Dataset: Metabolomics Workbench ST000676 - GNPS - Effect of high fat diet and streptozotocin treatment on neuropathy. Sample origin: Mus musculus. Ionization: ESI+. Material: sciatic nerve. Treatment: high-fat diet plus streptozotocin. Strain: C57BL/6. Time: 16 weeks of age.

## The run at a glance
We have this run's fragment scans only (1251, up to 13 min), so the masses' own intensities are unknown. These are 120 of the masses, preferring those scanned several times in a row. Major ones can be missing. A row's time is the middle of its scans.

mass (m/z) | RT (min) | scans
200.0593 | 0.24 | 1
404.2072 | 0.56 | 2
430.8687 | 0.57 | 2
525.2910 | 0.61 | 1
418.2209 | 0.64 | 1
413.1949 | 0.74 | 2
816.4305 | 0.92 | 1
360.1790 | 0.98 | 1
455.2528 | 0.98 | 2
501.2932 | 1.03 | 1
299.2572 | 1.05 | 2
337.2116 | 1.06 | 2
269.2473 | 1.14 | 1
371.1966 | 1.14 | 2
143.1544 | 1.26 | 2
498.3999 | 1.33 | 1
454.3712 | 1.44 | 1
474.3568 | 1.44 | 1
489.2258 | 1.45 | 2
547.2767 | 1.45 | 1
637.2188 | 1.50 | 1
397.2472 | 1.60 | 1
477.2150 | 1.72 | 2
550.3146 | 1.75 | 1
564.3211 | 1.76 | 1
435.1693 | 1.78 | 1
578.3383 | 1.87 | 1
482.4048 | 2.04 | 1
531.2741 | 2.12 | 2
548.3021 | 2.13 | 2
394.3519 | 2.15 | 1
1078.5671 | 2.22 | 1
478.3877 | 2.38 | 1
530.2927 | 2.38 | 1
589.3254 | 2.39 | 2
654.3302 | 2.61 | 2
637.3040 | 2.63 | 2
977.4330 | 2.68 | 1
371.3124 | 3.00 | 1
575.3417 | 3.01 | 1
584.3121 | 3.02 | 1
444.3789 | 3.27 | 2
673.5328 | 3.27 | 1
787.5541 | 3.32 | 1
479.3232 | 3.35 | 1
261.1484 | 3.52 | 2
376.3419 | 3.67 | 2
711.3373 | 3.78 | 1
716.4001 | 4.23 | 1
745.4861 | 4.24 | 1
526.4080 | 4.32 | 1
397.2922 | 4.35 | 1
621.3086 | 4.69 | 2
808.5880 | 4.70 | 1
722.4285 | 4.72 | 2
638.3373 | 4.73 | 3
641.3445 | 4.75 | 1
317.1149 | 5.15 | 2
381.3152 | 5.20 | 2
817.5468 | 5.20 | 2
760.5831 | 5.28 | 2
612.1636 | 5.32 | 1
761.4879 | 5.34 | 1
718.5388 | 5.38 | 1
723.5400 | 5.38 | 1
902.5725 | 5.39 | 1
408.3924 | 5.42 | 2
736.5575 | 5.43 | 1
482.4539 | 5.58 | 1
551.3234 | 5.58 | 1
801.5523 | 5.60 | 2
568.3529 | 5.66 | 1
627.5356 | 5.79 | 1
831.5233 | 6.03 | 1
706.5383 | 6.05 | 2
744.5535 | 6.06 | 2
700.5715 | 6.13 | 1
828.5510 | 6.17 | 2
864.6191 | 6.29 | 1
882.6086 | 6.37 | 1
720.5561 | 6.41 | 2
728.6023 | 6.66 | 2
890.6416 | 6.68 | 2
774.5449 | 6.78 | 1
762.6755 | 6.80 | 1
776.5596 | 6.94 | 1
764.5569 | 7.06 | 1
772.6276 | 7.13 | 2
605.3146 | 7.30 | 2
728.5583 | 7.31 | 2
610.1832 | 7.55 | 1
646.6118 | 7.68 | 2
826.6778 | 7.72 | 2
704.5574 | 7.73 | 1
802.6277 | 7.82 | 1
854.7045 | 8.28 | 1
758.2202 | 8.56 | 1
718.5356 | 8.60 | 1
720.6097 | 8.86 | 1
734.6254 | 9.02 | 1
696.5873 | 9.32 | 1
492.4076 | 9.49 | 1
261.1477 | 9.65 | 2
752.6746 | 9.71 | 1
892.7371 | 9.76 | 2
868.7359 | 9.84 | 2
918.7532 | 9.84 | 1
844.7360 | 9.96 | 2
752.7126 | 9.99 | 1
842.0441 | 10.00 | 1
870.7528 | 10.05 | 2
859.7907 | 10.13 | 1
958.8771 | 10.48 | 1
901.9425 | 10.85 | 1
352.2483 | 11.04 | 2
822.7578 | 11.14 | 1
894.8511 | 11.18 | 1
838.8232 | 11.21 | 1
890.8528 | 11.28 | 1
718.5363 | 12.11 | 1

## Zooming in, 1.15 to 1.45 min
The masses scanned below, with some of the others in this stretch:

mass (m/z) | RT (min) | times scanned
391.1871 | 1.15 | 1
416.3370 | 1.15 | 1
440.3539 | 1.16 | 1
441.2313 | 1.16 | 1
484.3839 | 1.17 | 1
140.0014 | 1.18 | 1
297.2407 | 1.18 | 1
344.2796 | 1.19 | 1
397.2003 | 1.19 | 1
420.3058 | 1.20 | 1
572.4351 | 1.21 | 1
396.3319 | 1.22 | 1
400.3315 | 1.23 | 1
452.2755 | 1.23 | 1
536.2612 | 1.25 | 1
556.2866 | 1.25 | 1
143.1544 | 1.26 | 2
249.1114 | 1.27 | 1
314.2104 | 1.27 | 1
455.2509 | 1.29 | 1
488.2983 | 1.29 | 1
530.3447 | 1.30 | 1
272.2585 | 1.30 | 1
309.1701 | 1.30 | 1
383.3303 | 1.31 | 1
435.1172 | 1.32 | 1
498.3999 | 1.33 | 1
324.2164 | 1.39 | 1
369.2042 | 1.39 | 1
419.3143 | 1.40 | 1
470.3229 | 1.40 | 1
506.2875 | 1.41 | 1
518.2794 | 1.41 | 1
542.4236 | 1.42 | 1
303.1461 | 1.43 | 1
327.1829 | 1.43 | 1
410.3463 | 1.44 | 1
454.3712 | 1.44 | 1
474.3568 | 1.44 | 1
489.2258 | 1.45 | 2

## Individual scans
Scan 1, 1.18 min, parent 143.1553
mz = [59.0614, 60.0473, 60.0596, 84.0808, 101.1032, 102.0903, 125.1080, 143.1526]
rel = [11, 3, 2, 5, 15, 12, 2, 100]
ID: Ion C8H19N2+, likely [M+H]+ of C8H18N2; structure open.

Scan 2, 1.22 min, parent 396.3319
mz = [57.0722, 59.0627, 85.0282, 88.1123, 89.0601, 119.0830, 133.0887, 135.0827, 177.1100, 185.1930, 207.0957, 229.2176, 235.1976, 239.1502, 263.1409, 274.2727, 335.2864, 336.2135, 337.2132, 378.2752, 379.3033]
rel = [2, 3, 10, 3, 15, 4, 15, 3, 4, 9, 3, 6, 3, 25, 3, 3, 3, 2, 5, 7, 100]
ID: Ion C20H46NO6+, likely [M+NH4]+ of C20H42O6; structure open.
Peak assignments:
379.3033: C20H43O6+ loss of NH3
239.1502: C10H23O6+ loss of C10H23N
89.0601: C4H9O2+
85.0282: C4H5O2+
Structure candidates for C20H42O6 [M+NH4]+, most likely first:
2-[2-[2-[2-(2-decoxyethoxy)ethoxy]ethoxy]ethoxy]ethanol, CCCCCCCCCCOCCOCCOCCOCCOCCO, p=0.35
CC(C)CCCCCCCOCCOCCOCCOCCOCCO, p=0.11
CCCCCCC(C)CCOCCOCCOCCOCCOCCO, p=0.05
CCCCC(C)CCCCOCCOCCOCCOCCOCCO, p=0.05
CCCCCCCC(C)COCCOCCOCCOCCOCCO, p=0.05
none of these, p=0.39

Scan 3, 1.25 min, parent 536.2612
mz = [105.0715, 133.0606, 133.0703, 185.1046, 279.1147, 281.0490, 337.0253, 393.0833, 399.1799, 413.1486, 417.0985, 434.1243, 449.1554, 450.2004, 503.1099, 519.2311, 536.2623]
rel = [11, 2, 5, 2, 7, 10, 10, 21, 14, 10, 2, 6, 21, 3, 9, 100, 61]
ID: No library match. Formula candidates: C29H37F3NO5+ 0.15.

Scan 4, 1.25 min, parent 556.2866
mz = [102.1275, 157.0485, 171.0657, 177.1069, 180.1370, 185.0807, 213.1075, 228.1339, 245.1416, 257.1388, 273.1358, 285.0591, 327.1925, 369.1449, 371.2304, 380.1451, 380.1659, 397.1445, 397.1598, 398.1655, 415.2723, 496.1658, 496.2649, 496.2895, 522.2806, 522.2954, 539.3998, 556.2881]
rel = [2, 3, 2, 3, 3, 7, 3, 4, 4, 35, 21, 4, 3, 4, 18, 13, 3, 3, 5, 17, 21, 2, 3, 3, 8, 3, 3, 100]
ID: Best ion formula, uncertain: C29H43NNaO8+. This ion alone may not settle the call.
Peak assignments:
556.2881: C29H43NNaO8+ precursor
496.2649: C27H39NNaO6+ loss of C2H4O2
415.2723: C25H37NO4+•
397.1598: C21H26NaO6+ loss of C8H17NO2
380.1659: C17H27NNaO7+ loss of C12H16O
380.1451: C20H23NNaO5+ loss of C9H20O3
371.2304: C19H33NO6+•
327.1925: C19H28NaO3+
273.1358: C16H19NO3+•
257.1388: C13H21O5+
245.1416: C15H19NO2+•
185.0807: C9H13O4+
171.0657: C8H11O4+
157.0485: C7H9O4+
102.1275: C6H16N+

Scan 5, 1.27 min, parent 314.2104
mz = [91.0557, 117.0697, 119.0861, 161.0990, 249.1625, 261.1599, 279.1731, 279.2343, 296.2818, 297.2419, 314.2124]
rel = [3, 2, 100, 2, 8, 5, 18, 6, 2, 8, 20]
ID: Best ion formula, uncertain: C20H28NO2+. This scan alone may not settle the call.
Peak assignments:
314.2124: C20H28NO2+ precursor
279.1731: C20H23O+ loss of H2O + NH3
249.1625: C19H21+
119.0861: C9H11+ loss of C11H17NO2

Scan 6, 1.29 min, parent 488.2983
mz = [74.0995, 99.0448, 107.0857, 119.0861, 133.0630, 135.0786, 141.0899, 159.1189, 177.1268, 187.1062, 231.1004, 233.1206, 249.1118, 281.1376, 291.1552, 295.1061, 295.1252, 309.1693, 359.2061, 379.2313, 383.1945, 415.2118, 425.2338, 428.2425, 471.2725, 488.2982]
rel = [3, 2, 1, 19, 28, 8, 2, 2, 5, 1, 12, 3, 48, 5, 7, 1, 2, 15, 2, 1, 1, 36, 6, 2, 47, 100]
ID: Best ion formula, uncertain: C28H42NO6+.
Peak assignments:
488.2982: C28H42NO6+ precursor
471.2725: C28H39O6+ loss of NH3
425.2338: C26H33O5+
415.2118: C24H31O6+ loss of C4H11N
309.1693: C17H25O5+ loss of C11H17NO
281.1376: C15H21O5+
249.1118: C14H17O4+
231.1004: C14H15O3+
177.1268: C12H17O+
141.0899: C8H13O2+
119.0861: C9H11+

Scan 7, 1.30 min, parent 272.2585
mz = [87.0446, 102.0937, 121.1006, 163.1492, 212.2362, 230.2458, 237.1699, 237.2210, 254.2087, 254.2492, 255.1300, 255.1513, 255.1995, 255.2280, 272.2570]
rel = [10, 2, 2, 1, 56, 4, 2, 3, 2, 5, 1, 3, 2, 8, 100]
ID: Ion C16H34NO2+, likely [M+H]+ of C16H33NO2; structure open.
Peak assignments:
272.2570: C16H34NO2+ precursor
254.2492: C16H32NO+ loss of H2O
237.2210: C16H29O+ loss of H2O + NH3
212.2362: C14H30N+ loss of C2H4O2
87.0446: C4H7O2+ loss of C12H27N
Structure candidates for C16H33NO2 [M+H]+, most likely first:
CCCCCCCCCCCCNCCOC(C)=O (in silico), p=0.13
none of these, p=0.87

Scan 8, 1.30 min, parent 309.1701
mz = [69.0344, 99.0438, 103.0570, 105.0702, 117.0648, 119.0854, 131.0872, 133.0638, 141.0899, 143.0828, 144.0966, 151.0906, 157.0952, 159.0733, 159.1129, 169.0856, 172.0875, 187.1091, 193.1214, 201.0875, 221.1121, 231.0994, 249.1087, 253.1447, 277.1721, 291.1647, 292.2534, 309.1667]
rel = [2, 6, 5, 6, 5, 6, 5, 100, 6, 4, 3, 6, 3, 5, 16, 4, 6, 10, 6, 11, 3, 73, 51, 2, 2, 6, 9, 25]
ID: Best ion formula, uncertain: C17H25O5+. This scan alone may not settle the call.

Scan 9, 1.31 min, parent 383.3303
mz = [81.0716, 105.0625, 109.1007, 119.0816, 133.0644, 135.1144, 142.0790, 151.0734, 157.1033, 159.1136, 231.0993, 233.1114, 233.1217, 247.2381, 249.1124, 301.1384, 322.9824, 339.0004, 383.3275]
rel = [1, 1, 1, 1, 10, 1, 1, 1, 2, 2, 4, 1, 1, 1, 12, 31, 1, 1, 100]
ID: Best ion formula, uncertain: C27H43O+. The call may need more than this one scan.

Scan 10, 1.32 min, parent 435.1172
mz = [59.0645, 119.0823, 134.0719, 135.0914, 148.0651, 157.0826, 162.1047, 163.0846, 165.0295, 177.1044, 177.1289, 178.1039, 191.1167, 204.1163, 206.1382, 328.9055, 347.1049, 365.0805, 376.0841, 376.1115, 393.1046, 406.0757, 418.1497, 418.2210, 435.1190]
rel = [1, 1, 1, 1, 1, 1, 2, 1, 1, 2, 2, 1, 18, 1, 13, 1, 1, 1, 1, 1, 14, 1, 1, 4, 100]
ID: [M+H]+ of C18H19ClN6O5, probably CCN(CC)c1ccc(N=Nc2c(Cl)cc([N+](=O)[O-])cc2[N+](=O)[O-])c(NC(C)=O)c1. Class: Benzene and substituted derivatives.
Peak assignments:
435.1190: C18H20ClN6O5+ precursor
393.1046: C16H18ClN6O4+ loss of C2H2O
191.1167: C11H15N2O+
119.0823: C4H11N2O2+
Structure candidates for C18H19ClN6O5 [M+H]+, most likely first:
CCN(CC)c1ccc(N=Nc2c(Cl)cc([N+](=O)[O-])cc2[N+](=O)[O-])c(NC(C)=O)c1, p=0.75
none of these, p=0.25

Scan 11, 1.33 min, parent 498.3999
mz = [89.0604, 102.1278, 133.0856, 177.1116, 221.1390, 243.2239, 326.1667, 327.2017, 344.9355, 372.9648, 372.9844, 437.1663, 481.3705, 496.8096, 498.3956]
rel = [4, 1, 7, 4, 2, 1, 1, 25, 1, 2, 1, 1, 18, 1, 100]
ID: Ion C25H56NO8+, likely [M+NH4]+ of C25H52O8; structure open.
Peak assignments:
498.3956: C25H56NO8+ precursor
481.3705: C25H53O8+ loss of NH3
327.2017: C14H31O8+ loss of C11H25N
221.1390: C10H21O5+
177.1116: C8H17O4+
133.0856: C6H13O3+
89.0604: C4H9O2+

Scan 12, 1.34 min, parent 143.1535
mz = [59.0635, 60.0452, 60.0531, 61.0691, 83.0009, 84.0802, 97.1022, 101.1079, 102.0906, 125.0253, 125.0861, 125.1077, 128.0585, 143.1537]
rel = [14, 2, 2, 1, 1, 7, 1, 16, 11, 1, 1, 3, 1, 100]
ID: Ion C8H19N2+, likely [M+H]+ of C8H18N2; structure open.

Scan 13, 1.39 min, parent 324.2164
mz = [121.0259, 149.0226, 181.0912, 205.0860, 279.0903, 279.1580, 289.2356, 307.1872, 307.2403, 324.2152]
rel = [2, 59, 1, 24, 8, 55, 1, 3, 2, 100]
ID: The ion is C18H30NO4+. This scan alone may not settle the call.
Peak assignments:
324.2152: C18H30NO4+ precursor
279.1580: C16H23O4+ loss of C2H7N
149.0226: C8H5O3+

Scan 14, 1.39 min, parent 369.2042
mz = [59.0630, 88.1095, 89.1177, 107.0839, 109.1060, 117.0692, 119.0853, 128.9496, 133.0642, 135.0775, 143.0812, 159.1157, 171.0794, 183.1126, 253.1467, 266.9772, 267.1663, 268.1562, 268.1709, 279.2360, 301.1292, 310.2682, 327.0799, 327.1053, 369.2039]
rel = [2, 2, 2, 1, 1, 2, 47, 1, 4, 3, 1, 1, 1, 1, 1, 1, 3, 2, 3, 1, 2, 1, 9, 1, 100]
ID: Best ion formula, uncertain: C23H29O4+. This scan alone may not settle the call.
Peak assignments:
369.2039: C23H29O4+ precursor
133.0642: C9H9O+
119.0853: C9H11+

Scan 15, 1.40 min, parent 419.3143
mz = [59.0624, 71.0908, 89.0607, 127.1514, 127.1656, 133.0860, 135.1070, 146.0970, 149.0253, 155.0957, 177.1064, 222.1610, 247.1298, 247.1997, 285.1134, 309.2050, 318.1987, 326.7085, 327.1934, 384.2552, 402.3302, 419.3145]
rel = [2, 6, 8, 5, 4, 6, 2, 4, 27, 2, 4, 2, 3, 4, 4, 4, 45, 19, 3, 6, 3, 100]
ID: Best ion formula, uncertain: C26H43O4+. This scan alone may not settle the call.

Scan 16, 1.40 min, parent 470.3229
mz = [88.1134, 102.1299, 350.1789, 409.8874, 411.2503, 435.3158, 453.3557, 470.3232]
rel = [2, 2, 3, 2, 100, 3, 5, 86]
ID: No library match. Formula candidates: C22H49NO7P+ 0.16. Mass differences fit C3H9N to 411.2503.

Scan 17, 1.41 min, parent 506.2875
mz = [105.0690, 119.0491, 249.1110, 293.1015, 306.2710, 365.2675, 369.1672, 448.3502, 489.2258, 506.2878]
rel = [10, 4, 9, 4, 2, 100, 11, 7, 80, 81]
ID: Best ion formula, uncertain: C24H45NO8P+. Class: Glycerophospholipids.
Peak assignments:
506.2878: C24H45NO8P+ precursor
369.1672: C15H30O8P+ loss of C9H15N
365.2675: C22H37O4+ loss of C2H8NO4P
249.1110: C14H17O4+
105.0690: C8H9+

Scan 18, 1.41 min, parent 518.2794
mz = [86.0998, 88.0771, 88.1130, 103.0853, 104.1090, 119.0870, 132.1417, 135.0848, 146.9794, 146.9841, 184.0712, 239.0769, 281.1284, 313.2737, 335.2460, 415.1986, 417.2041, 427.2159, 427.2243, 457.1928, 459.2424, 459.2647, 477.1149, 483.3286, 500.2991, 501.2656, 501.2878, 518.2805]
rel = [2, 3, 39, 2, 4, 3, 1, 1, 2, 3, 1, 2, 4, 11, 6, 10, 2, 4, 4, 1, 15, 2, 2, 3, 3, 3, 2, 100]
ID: Best ion formula, uncertain: C22H40N5O9+. The call may need more than this one scan.
Peak assignments:
518.2805: C22H40N5O9+ precursor
459.2424: C20H35N4O8+ loss of C2H5NO
427.2159: C19H31N4O7+ loss of C3H9NO2
313.2737: C19H37O3+
281.1284: C17H17N2O2+
88.1130: C5H14N+

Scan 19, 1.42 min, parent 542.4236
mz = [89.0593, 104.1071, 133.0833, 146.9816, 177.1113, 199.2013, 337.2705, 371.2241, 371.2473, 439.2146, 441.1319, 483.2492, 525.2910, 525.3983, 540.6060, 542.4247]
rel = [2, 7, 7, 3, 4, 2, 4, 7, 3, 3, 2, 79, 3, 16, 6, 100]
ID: Best ion formula, uncertain: C27H60NO9+. This scan alone may not settle the call.

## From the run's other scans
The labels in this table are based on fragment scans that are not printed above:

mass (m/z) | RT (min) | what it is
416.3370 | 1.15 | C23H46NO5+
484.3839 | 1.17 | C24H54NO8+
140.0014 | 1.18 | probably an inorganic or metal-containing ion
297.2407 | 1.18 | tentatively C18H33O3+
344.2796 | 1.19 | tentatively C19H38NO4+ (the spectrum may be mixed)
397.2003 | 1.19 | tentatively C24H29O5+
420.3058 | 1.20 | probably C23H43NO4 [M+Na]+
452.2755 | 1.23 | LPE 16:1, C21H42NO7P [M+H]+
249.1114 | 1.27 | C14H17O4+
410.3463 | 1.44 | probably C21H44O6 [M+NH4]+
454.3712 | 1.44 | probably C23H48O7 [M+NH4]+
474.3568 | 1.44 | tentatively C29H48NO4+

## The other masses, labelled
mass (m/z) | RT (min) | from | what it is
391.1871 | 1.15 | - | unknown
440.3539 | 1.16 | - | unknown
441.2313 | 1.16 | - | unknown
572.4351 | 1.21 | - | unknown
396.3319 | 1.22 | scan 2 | probably C20H42O6 [M+NH4]+
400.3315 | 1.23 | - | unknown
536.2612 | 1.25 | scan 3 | unknown
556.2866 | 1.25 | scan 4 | tentatively C29H43NNaO8+
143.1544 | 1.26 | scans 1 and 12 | probably C8H18N2 [M+H]+
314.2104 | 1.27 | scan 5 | tentatively C20H28NO2+
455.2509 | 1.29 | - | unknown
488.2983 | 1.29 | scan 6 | tentatively C28H42NO6+
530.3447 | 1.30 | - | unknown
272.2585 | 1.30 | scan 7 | probably C16H33NO2 [M+H]+
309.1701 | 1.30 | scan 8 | tentatively C17H25O5+
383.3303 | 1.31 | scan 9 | tentatively C27H43O+
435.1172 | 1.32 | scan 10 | likely CCN(CC)c1ccc(N=Nc2c(Cl)cc([N+](=O)[O-])cc2[N+](=O)[O-])c(NC(C)=O)c1, C18H19ClN6O5 [M+H]+, usually a lab contaminant
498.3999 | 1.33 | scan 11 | probably C25H52O8 [M+NH4]+
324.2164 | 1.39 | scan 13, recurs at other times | probably C18H30NO4+ (perhaps background, or a peak's tail)
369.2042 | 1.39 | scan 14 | tentatively C23H29O4+
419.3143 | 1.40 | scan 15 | tentatively C26H43O4+
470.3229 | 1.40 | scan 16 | unknown
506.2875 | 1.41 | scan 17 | tentatively C24H45NO8P+
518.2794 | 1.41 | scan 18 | tentatively C22H40N5O9+
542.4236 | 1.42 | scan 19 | tentatively C27H60NO9+
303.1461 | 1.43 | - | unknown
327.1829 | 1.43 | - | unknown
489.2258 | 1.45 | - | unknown